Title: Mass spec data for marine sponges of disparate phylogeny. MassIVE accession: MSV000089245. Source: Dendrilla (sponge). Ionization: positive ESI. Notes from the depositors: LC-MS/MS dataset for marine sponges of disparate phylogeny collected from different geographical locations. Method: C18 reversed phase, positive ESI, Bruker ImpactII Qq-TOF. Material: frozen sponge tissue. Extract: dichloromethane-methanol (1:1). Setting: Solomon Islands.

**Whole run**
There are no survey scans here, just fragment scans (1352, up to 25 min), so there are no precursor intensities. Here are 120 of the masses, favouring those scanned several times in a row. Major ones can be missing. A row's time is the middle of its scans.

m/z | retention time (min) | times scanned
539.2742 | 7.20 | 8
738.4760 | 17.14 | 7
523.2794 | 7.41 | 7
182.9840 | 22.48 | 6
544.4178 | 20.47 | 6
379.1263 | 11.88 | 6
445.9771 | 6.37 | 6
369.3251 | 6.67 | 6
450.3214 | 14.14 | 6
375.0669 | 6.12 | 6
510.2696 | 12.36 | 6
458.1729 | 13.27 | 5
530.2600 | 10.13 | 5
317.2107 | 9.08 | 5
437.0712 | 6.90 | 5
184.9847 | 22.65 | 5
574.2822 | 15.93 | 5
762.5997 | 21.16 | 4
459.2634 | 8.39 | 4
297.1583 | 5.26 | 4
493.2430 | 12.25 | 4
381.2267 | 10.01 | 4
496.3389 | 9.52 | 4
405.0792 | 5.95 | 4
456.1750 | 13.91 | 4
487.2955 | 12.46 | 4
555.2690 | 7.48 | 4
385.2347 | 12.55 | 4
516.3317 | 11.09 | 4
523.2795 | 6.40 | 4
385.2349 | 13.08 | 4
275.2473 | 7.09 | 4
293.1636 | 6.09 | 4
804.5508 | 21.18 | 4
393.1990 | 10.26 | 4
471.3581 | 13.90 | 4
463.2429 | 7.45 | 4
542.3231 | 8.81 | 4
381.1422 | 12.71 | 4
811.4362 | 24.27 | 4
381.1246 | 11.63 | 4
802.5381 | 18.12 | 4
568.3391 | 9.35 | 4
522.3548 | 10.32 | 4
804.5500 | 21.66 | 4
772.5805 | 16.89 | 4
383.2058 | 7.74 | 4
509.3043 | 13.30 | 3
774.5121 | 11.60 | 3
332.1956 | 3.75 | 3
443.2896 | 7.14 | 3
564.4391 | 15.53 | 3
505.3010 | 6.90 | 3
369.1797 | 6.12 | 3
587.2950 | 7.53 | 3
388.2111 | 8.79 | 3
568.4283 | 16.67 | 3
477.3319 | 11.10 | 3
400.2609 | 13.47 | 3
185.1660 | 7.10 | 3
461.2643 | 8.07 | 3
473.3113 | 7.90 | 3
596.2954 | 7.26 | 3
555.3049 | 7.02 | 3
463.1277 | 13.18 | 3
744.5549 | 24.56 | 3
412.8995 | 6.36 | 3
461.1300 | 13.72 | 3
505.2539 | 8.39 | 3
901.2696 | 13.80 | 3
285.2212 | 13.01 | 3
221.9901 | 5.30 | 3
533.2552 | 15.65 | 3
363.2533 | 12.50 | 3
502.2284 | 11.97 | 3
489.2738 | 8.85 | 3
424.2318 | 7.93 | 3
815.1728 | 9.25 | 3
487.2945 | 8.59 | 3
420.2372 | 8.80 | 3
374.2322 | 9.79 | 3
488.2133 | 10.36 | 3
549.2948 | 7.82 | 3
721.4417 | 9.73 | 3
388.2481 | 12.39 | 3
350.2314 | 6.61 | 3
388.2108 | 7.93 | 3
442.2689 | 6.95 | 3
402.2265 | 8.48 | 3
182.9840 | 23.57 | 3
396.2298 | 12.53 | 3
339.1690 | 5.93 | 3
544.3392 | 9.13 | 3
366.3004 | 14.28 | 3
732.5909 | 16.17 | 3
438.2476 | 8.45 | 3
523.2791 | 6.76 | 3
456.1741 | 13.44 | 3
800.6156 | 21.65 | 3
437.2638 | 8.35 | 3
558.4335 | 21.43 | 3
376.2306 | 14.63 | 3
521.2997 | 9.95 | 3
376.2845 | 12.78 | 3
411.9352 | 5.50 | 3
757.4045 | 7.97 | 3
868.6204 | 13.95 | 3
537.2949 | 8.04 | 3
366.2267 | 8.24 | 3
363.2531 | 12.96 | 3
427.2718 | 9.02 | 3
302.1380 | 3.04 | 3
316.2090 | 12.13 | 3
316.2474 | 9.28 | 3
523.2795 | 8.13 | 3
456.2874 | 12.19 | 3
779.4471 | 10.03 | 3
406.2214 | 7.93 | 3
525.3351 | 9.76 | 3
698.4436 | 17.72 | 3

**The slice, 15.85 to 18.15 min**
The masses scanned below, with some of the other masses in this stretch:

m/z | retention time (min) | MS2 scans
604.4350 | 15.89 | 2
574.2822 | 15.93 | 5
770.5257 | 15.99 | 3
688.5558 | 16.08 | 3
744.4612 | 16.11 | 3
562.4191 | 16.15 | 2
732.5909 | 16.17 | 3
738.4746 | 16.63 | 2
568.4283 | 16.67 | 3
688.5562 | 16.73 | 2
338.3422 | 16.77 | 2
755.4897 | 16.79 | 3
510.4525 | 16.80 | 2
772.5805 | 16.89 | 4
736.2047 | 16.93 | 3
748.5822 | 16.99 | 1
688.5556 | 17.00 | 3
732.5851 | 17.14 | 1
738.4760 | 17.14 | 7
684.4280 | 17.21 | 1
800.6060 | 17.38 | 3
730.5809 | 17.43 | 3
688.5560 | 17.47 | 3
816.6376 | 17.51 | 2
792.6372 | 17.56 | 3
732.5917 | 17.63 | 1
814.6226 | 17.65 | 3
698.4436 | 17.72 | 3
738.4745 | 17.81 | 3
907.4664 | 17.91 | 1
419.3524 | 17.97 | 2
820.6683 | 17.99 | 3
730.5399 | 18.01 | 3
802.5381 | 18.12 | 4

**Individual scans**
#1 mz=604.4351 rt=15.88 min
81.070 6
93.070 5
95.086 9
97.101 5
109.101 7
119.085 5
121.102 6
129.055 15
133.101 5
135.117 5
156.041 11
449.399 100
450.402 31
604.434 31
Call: Likely formula C32H62NO7P ([M+H]+, ion C32H63NO7P+). Confidence 0.84. Likely class: Glycerophospholipids.
Fragment ions: 81.070: C6H9+; 93.070: C7H9+; 95.086: C7H11+; 97.101: C7H13+; 109.101: C8H13+; 119.085: C9H11+; 121.102: C9H13+; 129.055: C6H9O3+; 133.101: C10H13+; 135.117: C10H15+; 156.041: C3H11NO4P+; 449.399: C29H53O3+; 604.434: C32H63NO7P+ precursor
Ranked candidates for C32H62NO7P [M+H]+: CCCCCCCCCCCCCCCCC=CCCC=CCCCC(=O)OCC(O)COP(=O)(O)OCCNC (in silico): 18%; not listed: 82%

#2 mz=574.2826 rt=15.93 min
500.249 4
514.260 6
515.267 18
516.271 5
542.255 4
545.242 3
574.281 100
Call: Precursor loses CH4O to 542.255, C2H4O2 to 514.260.

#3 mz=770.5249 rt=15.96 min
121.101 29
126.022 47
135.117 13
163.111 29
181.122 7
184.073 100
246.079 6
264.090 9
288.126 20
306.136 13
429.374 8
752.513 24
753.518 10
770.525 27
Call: Precursor loses H2O to 752.513. By mass alone: 135.117 C10H15+, 121.101 C9H13+.

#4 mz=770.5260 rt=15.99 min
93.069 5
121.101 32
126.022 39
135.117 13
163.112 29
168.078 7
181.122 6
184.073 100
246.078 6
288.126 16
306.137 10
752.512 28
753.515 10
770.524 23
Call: Precursor loses H2O to 752.512. By mass alone: 135.117 C10H15+, 121.101 C9H13+, 93.069 C7H9+.

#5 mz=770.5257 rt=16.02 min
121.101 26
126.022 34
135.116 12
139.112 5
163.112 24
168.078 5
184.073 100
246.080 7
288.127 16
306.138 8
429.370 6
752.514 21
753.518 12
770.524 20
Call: Precursor loses H2O to 752.514. By mass alone: 135.116 C10H15+, 121.101 C9H13+.

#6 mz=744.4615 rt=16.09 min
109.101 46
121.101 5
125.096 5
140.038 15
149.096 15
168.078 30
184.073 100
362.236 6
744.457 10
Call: PC 34:9, C42H66NO8P, [M+H]+; phosphatidylcholine by its class-specific fragments.
Fragment ions: 109.101: C8H13+; 121.101: C9H13+; 125.096: C8H13O+; 149.096: C10H13O+; 168.078: C5H15NO3P+; 184.073: C5H15NO4P+; 744.457: C42H67NO8P+ precursor

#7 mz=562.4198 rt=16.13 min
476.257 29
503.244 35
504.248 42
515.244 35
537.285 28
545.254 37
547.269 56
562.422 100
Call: Best ion formula, uncertain: C30H61NO6P+. This scan alone may not settle the call. Some main peaks are unassigned, so the spectrum may be mixed.

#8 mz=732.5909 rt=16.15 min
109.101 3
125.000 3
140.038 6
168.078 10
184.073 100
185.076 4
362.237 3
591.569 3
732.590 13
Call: ether phosphatidylcholine; PC O-33:1; C41H82NO7P; [M+H]+.
Fragment ions: 168.078: C5H15NO3P+; 184.073: C5H15NO4P+; 732.590: C41H83NO7P+ precursor

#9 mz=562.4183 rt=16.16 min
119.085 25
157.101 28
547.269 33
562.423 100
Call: Best ion formula, uncertain: C30H61NO6P+. This scan alone may not settle the call. Confidence 0.62.
Fragment ions: 119.085: C9H11+; 157.101: C12H13+; 562.423: C30H61NO6P+ precursor

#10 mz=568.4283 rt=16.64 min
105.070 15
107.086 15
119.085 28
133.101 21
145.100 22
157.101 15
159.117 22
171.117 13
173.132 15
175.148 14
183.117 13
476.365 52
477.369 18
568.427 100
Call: By mass alone: 173.132 C13H17+, 171.117 C13H15+, 159.117 C12H15+, 157.101 C12H13+, 133.101 C10H13+, 119.085 C9H11+, 107.086 C8H11+, 105.070 C8H9+.

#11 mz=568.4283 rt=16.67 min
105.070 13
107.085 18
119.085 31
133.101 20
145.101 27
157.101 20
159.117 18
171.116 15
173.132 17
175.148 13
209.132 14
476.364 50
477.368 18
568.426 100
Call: By mass alone: 173.132 C13H17+, 171.116 C13H15+, 159.117 C12H15+, 157.101 C12H13+, 145.101 C11H13+, 133.101 C10H13+, 119.085 C9H11+, 107.085 C8H11+, 105.070 C8H9+.

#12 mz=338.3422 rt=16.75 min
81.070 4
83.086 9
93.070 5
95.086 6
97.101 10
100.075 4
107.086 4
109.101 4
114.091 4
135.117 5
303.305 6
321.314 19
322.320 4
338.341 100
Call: Likely formula C22H43NO ([M+H]+, ion C22H44NO+). Confidence 0.94.
Fragment ions: 81.070: C6H9+; 83.086: C6H11+; 93.070: C7H9+; 95.086: C7H11+; 97.101: C7H13+; 100.075: C5H10NO+; 107.086: C8H11+; 109.101: C8H13+; 114.091: C6H12NO+; 135.117: C10H15+; 303.305: C22H39+; 321.314: C22H41O+; 338.341: C22H44NO+ precursor

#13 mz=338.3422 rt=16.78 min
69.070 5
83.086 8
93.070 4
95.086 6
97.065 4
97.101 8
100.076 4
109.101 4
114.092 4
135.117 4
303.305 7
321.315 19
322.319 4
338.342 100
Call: Likely formula C22H43NO ([M+H]+, ion C22H44NO+). Confidence 0.98. Likely class: Fatty Acyls.
Fragment ions: 69.070: C5H9+; 83.086: C6H11+; 93.070: C7H9+; 95.086: C7H11+; 97.065: C6H9O+; 97.101: C7H13+; 100.076: C5H10NO+; 109.101: C8H13+; 114.092: C6H12NO+; 135.117: C10H15+; 303.305: C22H39+; 321.315: C22H41O+; 338.342: C22H44NO+ precursor

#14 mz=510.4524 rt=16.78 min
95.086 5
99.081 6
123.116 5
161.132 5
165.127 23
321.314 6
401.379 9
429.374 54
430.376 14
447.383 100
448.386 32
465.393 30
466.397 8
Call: Best ion formula, uncertain: C31H60NO4+. Confidence 0.51.
Fragment ions: 95.086: C7H11+; 99.081: C6H11O+; 123.116: C9H15+; 161.132: C12H17+; 165.127: C11H17O+; 321.314: C22H41O+; 401.379: C28H49O+; 429.374: C29H49O2+; 447.383: C29H51O3+; 465.393: C29H53O4+

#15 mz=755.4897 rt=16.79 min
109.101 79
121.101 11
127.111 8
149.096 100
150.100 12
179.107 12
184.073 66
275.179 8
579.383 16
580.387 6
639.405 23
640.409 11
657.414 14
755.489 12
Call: By mass alone: 121.101 C9H13+, 109.101 C8H13+.

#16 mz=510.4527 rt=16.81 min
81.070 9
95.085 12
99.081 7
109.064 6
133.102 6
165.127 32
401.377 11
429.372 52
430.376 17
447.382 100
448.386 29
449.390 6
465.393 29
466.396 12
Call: Best ion formula, uncertain: C31H60NO4+. Confidence 0.51.
Fragment ions: 81.070: C6H9+; 95.085: C7H11+; 99.081: C6H11O+; 109.064: C7H9O+; 133.102: C10H13+; 165.127: C11H17O+; 401.377: C28H49O+; 429.372: C29H49O2+; 447.382: C29H51O3+; 465.393: C29H53O4+

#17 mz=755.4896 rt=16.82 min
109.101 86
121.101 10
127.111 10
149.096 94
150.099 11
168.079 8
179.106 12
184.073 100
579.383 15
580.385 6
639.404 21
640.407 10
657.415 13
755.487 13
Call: By mass alone: 121.101 C9H13+, 109.101 C8H13+. Tentative formulas, best first: C48H67O7+, score 0.15.

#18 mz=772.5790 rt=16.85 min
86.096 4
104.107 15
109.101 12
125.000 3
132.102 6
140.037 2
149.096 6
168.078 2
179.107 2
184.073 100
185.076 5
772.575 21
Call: By mass alone: 109.101 C8H13+, 104.107 C5H14NO+. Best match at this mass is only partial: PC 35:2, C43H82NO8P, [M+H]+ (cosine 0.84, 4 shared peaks).

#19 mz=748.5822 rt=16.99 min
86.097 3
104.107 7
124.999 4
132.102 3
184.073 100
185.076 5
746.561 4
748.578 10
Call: phosphatidylcholine; PC 33:0; C41H82NO8P; [M+H]+. Only the total of carbons and double bonds is known.
Fragment ions: 104.107: C5H14NO+; 184.073: C5H15NO4P+; 748.578: C41H83NO8P+ precursor

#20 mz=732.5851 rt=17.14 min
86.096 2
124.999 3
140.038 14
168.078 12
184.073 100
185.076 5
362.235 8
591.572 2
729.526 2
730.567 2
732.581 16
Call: [M+H]+ of PC O-33:1, C41H82NO7P (rule-based lipid annotation).
Fragment ions: 168.078: C5H15NO3P+; 184.073: C5H15NO4P+; 362.235: C21H32NO4+; 732.581: C41H83NO7P+ precursor

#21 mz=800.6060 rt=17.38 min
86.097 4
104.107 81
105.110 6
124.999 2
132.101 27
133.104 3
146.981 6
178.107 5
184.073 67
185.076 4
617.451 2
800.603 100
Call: By mass alone: 104.107 C5H14NO+, 86.097 C5H12N+.

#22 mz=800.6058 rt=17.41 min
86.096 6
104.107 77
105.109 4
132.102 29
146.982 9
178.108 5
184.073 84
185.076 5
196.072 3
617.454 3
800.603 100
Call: By mass alone: 104.107 C5H14NO+, 86.096 C5H12N+.

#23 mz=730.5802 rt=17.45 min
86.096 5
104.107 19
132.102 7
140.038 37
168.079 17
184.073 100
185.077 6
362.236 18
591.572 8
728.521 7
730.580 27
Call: Likely formula C41H80NO7P ([M+H]+, ion C41H81NO7P+). Confidence 0.82. Likely class: Glycerophospholipids. This scan alone may not settle the call.
Fragment ions: 86.096: C5H12N+; 104.107: C5H14NO+; 132.102: C6H14NO2+; 168.079: C5H15NO3P+; 184.073: C5H15NO4P+; 591.572: C39H75O3+; 730.580: C41H81NO7P+ precursor

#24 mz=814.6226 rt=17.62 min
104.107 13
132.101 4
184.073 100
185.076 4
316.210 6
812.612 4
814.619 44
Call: Tentatively the lipid PC 38:3 (C46H86NO8P, [M+H]+). The selected precursor is its M+2 isotope peak. Confidence 0.57.

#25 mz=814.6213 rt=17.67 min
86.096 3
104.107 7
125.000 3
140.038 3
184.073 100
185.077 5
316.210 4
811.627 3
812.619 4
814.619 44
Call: Best ion formula, uncertain: C46H87NO8P+. The selected precursor is its M+2 isotope peak. Confidence 0.51.

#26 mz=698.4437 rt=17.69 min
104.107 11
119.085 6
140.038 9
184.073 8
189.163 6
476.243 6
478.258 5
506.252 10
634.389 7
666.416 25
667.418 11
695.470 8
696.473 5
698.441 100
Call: Precursor loses CH4O to 666.416. By mass alone: 119.085 C9H11+, 104.107 C5H14NO+.

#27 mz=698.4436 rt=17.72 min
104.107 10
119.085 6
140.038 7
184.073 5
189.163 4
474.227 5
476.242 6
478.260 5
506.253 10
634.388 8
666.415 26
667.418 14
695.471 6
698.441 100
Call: Precursor loses CH4O to 666.415. By mass alone: 104.107 C5H14NO+.

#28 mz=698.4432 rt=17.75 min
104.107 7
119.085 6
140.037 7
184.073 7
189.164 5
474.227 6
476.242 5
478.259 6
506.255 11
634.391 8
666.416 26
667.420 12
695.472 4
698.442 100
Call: Precursor loses CH4O to 666.416. By mass alone: 119.085 C9H11+, 104.107 C5H14NO+. Tentative formulas, best first: C44H60NO6+, score 0.13.

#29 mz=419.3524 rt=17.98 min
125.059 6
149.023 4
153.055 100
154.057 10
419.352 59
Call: Likely formula C27H46O3 ([M+H]+, ion C27H47O3+). Confidence 0.91.
Fragment ions: 125.059: C7H9O2+; 153.055: C8H9O3+; 419.352: C27H47O3+ precursor
Ranked candidates for C27H46O3 [M+H]+: CCCCCCCCCCCCCCCCCCCCC1=CC(=O)C=C(OC)C1=O (in silico): 8%; COc1c(O)cc(O)cc1CCC(C)CCCC(C)CCCC(C)CCC=C(C)C: 4%; not listed: 88%

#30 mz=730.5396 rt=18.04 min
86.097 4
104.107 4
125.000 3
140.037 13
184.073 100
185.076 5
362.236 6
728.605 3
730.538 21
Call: [M+H]+ of PC 32:2, C40H76NO8P (rule-based lipid annotation). Sum composition; the individual chains are not resolved.
Fragment ions: 184.073: C5H15NO4P+; 730.538: C40H77NO8P+ precursor

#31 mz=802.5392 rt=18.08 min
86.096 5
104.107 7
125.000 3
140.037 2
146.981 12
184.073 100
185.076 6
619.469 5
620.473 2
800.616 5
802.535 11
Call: Best ion formula, uncertain: C44H78NNaO8P+. Confidence 0.87.
Fragment ions: 86.096: C5H12N+; 104.107: C5H14NO+; 146.981: C2H5NaO4P+; 802.535: C44H78NNaO8P+ precursor

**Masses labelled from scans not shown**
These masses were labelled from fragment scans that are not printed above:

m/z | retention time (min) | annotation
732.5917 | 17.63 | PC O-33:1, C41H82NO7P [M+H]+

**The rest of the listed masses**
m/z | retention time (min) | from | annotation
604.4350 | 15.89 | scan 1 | probably C32H62NO7P [M+H]+
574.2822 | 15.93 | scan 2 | no label
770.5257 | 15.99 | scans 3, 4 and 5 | no label
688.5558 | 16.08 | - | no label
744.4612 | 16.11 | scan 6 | PC 34:9, C42H66NO8P [M+H]+
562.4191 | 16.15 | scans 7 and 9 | tentatively C30H61NO6P+ (the spectrum may be mixed)
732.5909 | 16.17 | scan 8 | PC O-33:1, C41H82NO7P [M+H]+
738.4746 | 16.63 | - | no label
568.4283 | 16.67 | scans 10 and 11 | no label
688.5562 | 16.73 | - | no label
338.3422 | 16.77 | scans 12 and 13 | probably C22H43NO [M+H]+
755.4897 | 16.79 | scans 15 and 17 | no label
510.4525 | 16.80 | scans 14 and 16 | tentatively C31H60NO4+
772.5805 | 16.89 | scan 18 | no label
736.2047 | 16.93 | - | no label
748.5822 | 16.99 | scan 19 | PC 33:0, C41H82NO8P [M+H]+
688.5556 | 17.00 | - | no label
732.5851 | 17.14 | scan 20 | PC O-33:1, C41H82NO7P [M+H]+
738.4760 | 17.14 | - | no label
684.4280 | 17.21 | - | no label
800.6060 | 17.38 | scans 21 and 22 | no label
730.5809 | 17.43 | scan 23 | probably C41H80NO7P [M+H]+
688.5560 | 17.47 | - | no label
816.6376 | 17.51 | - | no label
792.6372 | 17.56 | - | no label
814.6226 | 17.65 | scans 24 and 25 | perhaps an isotope peak of C46H87NO8P+
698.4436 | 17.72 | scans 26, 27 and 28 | no label
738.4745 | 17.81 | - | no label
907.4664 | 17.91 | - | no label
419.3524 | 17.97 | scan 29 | probably C27H46O3 [M+H]+
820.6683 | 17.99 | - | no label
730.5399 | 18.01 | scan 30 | PC 32:2, C40H76NO8P [M+H]+
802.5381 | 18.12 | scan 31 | tentatively C44H78NNaO8P+